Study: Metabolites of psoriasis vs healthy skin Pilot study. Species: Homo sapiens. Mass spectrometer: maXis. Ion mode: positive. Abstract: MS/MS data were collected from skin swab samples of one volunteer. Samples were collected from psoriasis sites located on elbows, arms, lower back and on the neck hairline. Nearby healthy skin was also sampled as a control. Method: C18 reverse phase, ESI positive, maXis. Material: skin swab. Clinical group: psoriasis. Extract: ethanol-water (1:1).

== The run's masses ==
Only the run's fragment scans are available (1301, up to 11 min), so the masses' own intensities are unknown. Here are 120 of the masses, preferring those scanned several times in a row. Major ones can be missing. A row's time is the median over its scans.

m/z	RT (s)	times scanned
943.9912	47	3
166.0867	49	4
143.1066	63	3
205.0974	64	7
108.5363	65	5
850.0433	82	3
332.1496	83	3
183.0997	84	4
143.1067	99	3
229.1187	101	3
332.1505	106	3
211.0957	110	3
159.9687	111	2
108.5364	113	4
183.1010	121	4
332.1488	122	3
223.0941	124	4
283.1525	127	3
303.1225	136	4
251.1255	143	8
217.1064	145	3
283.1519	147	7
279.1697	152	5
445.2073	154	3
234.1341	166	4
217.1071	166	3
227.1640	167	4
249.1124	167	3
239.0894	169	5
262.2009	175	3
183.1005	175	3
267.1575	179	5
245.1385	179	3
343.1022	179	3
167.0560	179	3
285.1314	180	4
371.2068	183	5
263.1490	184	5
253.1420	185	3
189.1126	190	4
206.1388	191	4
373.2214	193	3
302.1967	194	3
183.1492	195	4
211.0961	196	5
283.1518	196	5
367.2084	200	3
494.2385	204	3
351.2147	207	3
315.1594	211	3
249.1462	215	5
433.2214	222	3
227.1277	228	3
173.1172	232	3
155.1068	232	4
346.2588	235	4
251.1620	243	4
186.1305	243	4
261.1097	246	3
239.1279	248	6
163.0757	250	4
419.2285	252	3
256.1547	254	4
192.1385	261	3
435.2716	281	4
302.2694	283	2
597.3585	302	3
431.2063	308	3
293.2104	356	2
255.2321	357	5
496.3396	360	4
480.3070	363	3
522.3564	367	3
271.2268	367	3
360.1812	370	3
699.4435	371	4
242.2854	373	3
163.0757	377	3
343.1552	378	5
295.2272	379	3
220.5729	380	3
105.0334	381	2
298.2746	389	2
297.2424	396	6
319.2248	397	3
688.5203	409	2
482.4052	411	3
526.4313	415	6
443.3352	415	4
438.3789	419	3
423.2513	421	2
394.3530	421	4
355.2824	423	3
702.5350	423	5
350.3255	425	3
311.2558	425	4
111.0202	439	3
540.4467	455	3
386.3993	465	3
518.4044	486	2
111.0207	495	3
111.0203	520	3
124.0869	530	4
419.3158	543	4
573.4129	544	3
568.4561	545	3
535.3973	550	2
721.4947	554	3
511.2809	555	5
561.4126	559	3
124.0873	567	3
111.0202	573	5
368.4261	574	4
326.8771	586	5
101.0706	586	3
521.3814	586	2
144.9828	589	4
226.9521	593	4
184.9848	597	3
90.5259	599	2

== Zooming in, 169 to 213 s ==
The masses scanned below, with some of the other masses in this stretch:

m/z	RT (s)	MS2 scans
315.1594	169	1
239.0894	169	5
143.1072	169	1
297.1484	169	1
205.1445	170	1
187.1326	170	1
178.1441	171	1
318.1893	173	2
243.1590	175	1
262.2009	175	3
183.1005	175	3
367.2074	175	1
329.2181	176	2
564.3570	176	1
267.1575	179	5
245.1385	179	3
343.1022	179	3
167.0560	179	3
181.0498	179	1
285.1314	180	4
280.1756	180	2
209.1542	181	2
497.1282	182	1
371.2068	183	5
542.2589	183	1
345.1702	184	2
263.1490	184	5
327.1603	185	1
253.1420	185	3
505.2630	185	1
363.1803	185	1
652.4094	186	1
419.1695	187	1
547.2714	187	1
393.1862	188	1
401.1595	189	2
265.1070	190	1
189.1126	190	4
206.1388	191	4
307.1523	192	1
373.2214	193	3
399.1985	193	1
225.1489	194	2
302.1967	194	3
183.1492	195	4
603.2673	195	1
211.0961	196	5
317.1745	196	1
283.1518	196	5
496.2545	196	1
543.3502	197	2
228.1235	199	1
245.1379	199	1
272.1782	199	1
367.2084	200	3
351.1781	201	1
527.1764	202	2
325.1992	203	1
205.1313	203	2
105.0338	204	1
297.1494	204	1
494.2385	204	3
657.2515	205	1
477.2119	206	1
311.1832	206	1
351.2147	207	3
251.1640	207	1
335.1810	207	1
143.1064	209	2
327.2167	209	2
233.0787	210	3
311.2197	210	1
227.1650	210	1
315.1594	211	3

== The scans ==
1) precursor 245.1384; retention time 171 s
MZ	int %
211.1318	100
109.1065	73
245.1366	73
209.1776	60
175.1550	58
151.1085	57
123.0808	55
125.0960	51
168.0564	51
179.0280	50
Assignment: By mass alone: 125.0960 C8H13O+, 123.0808 C8H11O+.

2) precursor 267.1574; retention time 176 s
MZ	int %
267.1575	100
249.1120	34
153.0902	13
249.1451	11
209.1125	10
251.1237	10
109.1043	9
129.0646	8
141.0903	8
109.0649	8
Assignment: Best ion formula, uncertain: C13H24NaO4+. This ion alone may not settle the call.

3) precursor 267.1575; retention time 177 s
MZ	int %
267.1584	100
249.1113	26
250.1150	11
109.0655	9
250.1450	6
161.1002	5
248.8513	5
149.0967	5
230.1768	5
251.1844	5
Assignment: No confident match or formula.

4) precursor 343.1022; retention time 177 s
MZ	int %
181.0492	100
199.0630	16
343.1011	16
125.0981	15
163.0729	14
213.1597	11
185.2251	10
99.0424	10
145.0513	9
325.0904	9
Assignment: Best ion formula, uncertain: C15H19O9+.
Assigned peaks: 181.0492 C9H9O4+; 325.0904 C15H17O8+; 343.1011 precursor

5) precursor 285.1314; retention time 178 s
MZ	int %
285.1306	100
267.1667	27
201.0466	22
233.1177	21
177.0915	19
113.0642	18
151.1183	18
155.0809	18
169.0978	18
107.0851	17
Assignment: Best ion formula, uncertain: C12H22NaO6+. This ion alone may not settle the call.

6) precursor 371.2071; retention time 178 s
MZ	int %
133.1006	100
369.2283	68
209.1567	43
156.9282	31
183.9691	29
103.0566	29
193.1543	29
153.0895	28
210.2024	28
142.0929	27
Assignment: Best ion formula, uncertain: C19H31O7+. This scan alone may not settle the call. Some main peaks are unassigned, so the spectrum may be mixed.

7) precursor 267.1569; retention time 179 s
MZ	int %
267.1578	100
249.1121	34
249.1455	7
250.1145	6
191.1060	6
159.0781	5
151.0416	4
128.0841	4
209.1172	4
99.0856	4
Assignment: Best ion formula, uncertain: C13H24NaO4+. This spectrum alone may not be enough to confirm it.

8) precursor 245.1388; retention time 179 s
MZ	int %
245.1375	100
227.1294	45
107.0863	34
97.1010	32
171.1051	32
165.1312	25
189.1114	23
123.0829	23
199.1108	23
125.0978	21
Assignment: Best ion formula, uncertain: C12H21O5+. Possibly formed in the source. Some main peaks are unassigned, so the spectrum may be mixed.

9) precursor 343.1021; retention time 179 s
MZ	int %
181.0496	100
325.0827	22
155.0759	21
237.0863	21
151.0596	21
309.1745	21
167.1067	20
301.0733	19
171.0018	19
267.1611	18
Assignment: Best ion formula, uncertain: C15H19O9+. This scan alone may not settle the call. Some main peaks are unassigned, so the spectrum may be mixed.

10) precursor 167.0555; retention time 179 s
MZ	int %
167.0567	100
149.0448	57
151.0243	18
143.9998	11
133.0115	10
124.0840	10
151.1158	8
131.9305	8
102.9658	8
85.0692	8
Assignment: Losses from the precursor: H2O to 149.0448.

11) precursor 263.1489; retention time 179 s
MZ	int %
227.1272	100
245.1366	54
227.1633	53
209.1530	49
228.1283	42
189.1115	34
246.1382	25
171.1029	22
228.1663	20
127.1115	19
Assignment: Ion formula C12H23O6+; adduct and structure open. This scan alone may not settle the call. Some main peaks are unassigned, so the spectrum may be mixed.

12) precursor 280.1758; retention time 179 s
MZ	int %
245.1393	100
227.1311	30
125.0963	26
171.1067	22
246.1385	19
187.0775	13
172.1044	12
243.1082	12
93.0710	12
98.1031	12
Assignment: Best ion formula, uncertain: C12H26NO6+. Some main peaks are unassigned, so the spectrum may be mixed.

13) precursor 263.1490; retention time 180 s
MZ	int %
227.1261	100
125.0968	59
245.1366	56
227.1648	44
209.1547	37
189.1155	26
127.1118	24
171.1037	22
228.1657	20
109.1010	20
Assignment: Ion formula C12H23O6+; adduct and structure open. This scan alone may not settle the call.

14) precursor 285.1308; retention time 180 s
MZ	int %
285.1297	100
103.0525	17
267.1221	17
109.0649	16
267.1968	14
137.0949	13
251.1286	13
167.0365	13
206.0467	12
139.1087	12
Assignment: Best ion formula, uncertain: C12H22NaO6+. This ion alone may not settle the call.

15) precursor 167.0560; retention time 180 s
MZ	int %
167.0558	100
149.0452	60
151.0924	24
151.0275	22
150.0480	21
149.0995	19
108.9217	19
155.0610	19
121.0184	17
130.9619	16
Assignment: Best ion formula, uncertain: C5H11O6+. This scan alone may not settle the call.

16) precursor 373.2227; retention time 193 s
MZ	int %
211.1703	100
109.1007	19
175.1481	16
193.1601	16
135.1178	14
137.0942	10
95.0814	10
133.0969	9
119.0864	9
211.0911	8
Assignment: C19H33O7+; most likely C19H32O7 as [M+H]+. No structure assigned.

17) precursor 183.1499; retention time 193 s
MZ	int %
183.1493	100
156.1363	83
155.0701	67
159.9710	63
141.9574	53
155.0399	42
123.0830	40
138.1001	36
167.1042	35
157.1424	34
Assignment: Ion formula C10H19N2O+; adduct and structure open. This scan alone may not settle the call. Some main peaks are unassigned, so the spectrum may be mixed.

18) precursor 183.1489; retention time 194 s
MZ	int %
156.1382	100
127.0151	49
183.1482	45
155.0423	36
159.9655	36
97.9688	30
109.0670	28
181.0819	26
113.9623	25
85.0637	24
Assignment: Ion formula C10H19N2O+; adduct and structure open. This scan alone may not settle the call. Some main peaks are unassigned, so the spectrum may be mixed.

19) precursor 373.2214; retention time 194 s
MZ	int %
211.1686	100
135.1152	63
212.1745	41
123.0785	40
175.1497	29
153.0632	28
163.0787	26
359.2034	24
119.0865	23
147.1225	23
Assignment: Ion formula C19H33O7+; adduct and structure open. This scan alone may not settle the call. Some main peaks are unassigned, so the spectrum may be mixed.

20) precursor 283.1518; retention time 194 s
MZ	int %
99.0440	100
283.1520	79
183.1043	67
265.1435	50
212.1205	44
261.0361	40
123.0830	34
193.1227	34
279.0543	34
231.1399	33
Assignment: By mass alone: 99.0440 C5H7O2+.

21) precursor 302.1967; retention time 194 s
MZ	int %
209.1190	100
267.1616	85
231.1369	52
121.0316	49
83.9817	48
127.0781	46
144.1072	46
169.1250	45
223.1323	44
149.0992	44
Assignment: Best ion formula, uncertain: C15H28NO5+. Some main peaks are unassigned, so the spectrum may be mixed.

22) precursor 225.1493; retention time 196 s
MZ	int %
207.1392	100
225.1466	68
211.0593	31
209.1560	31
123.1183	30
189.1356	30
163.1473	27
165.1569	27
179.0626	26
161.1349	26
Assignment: Losses from the precursor: H2O to 207.1392.

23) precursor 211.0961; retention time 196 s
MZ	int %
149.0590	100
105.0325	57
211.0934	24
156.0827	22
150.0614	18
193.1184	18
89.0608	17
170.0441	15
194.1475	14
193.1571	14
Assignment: Ion formula C11H15O4+; adduct and structure open. This scan alone may not settle the call.

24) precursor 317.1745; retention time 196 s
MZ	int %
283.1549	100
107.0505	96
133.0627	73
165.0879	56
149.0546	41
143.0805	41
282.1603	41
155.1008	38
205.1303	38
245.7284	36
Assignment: Best ion formula, uncertain: C19H25O4+. Some main peaks are unassigned, so the spectrum may be mixed.

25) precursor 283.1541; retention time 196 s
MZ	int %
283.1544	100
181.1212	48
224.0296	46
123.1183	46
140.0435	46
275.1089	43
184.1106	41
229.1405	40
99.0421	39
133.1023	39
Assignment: Best ion formula, uncertain: C15H23O5+. This scan alone may not settle the call. Some main peaks are unassigned, so the spectrum may be mixed.

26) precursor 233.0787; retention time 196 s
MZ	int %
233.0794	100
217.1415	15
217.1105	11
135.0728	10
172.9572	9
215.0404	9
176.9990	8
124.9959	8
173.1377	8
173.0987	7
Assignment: Best ion formula, uncertain: C11H14NaO4+. This ion alone may not settle the call.

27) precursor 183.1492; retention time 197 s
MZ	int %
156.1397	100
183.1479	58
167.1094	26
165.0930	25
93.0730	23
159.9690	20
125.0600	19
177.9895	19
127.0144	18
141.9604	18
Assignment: Ion formula C10H19N2O+; adduct and structure open. This scan alone may not settle the call. Some main peaks are unassigned, so the spectrum may be mixed.

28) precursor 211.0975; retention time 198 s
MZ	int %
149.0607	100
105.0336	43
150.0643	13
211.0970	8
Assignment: Best ion formula, uncertain: C11H15O4+. This scan alone may not settle the call.

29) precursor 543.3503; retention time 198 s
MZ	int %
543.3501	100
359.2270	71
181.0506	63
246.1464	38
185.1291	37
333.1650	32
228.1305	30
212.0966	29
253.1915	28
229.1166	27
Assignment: Best ion formula, uncertain: C25H47N6O7+.
Assigned peaks: 185.1291 C9H17N2O2+; 228.1305 C5H18N5O5+; 229.1166 C8H15N5O3+•; 253.1915 C14H25N2O2+; 333.1650 C14H25N2O7+; 543.3501 precursor

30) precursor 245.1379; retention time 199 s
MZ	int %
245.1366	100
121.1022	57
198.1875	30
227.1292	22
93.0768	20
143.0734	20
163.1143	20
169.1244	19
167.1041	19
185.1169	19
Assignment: Losses from the precursor: C2H4O2 to 185.1169.

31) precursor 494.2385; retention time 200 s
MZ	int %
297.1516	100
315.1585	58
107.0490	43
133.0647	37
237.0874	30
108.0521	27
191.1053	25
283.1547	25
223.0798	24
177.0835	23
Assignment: Ion formula C25H36NO9+; adduct and structure open.

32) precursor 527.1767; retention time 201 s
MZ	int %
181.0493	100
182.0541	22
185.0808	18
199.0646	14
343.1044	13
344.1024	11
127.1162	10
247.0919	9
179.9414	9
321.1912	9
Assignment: C24H31O13+; most likely C24H30O13 as [M+H]+. No structure assigned. This scan alone may not settle the call.
Assigned peaks: 181.0493 C9H9O4+; 185.0808 C9H13O4+
Candidates for C24H30O13 [M+H]+, with the chance of each: COc1cc(C(=O)OCC2OC(Oc3cc(OC)c(OC)c(OC)c3)C(O)C(O)C2O)cc(OC)c1O, p=16%; none of these, p=84%

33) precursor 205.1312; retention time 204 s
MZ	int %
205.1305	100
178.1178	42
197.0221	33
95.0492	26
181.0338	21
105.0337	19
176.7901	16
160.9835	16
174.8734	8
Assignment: Ion formula C10H18N2NaO+; adduct and structure open. This ion alone may not settle the call.

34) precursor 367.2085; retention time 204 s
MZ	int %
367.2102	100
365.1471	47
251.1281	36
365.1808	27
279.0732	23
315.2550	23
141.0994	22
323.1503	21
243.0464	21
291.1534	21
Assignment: No confident match or formula.

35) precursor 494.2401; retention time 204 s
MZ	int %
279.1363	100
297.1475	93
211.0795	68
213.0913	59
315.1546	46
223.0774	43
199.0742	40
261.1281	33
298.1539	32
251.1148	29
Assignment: Ion formula C25H36NO9+; adduct and structure open. This scan alone may not settle the call.

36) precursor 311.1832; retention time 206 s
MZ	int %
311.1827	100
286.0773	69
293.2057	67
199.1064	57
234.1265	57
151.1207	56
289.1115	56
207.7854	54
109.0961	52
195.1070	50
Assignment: Unassigned.

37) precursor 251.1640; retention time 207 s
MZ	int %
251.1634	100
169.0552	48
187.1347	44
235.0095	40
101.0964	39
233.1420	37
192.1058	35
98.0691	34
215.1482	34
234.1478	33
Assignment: By mass alone: 101.0964 C6H13O+.

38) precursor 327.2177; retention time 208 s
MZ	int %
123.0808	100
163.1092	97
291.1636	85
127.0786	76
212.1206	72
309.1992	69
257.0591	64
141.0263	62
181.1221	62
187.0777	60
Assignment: Best ion formula, uncertain: C18H31O5+. This scan alone may not settle the call. Some main peaks are unassigned, so the spectrum may be mixed.

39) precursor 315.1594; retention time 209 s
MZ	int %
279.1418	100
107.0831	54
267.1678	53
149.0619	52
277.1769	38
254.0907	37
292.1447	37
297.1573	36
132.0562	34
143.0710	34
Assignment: Best ion formula, uncertain: C19H23O4+. Some main peaks are unassigned, so the spectrum may be mixed.

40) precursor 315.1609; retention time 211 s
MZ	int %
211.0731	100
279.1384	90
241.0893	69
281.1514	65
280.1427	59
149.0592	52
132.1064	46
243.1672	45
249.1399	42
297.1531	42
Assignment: Best ion formula, uncertain: C19H23O4+. This scan alone may not settle the call. Some main peaks are unassigned, so the spectrum may be mixed.

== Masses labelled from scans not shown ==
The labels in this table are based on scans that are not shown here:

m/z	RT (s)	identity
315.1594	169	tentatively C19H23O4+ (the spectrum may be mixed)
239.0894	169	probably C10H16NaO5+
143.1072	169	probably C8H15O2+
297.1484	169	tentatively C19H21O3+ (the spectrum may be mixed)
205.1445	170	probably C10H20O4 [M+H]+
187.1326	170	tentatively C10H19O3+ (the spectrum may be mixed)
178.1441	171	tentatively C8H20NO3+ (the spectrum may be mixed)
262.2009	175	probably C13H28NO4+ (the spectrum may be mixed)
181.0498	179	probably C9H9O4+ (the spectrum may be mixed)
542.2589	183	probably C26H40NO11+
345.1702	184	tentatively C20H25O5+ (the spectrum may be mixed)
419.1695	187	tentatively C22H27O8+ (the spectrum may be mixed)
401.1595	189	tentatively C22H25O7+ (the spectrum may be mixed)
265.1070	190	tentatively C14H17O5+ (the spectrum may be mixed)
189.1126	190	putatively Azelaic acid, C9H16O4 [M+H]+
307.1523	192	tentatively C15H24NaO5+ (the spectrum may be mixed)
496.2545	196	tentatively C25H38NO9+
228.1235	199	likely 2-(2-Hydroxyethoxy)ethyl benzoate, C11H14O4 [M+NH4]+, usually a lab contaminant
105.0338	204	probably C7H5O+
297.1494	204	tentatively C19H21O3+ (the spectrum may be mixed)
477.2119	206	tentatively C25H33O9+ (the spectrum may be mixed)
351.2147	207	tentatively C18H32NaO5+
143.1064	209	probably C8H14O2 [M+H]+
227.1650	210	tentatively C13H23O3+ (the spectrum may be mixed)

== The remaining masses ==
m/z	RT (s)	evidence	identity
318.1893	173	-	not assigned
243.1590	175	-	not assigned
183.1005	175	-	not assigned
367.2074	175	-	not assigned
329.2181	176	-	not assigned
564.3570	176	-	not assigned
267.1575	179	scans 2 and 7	tentatively C13H24NaO4+
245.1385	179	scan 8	tentatively C12H21O5+ (the spectrum may be mixed)
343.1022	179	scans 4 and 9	tentatively C15H19O9+
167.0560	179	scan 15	tentatively C5H11O6+
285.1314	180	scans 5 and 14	tentatively C12H22NaO6+
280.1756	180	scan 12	tentatively C12H26NO6+ (the spectrum may be mixed)
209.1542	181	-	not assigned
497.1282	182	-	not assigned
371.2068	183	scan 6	tentatively C19H31O7+ (the spectrum may be mixed)
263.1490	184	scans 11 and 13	probably C12H23O6+ (the spectrum may be mixed)
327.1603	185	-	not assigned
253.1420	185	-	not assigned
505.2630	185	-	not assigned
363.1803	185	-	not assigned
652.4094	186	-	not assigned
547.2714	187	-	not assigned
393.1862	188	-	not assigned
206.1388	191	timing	probably [M+NH4]+ of the molecule that gives 189.1126 (putatively Azelaic acid)
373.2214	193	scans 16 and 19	probably C19H32O7 [M+H]+
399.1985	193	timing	probably [2M+Na]+ of the molecule that gives 189.1126 (putatively Azelaic acid)
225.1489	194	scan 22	not assigned
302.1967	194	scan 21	tentatively C15H28NO5+ (the spectrum may be mixed)
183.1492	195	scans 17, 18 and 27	probably C10H19N2O+ (the spectrum may be mixed)
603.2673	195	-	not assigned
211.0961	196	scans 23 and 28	probably C11H15O4+
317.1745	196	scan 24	tentatively C19H25O4+ (the spectrum may be mixed)
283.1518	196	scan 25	tentatively C15H23O5+ (the spectrum may be mixed)
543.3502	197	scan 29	tentatively C25H47N6O7+
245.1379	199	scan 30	not assigned
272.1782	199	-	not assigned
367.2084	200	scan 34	not assigned
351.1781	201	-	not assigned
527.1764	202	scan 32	probably C24H30O13 [M+H]+
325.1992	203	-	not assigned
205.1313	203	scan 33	probably C10H18N2NaO+
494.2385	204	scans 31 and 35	probably C25H36NO9+
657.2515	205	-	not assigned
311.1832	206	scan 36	not assigned
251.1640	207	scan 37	not assigned
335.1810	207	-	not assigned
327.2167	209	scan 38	tentatively C18H31O5+ (the spectrum may be mixed)
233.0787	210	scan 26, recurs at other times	tentatively C11H14NaO4+ (perhaps background, or a peak's tail)
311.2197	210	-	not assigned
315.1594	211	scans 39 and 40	tentatively C19H23O4+ (the spectrum may be mixed)

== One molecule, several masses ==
- At 190 s, 3 masses probably come from one molecule, putatively Azelaic acid (C9H16O4): 189.1126 [M+H]+, 206.1388 [M+NH4]+ and 399.1985 [2M+Na]+.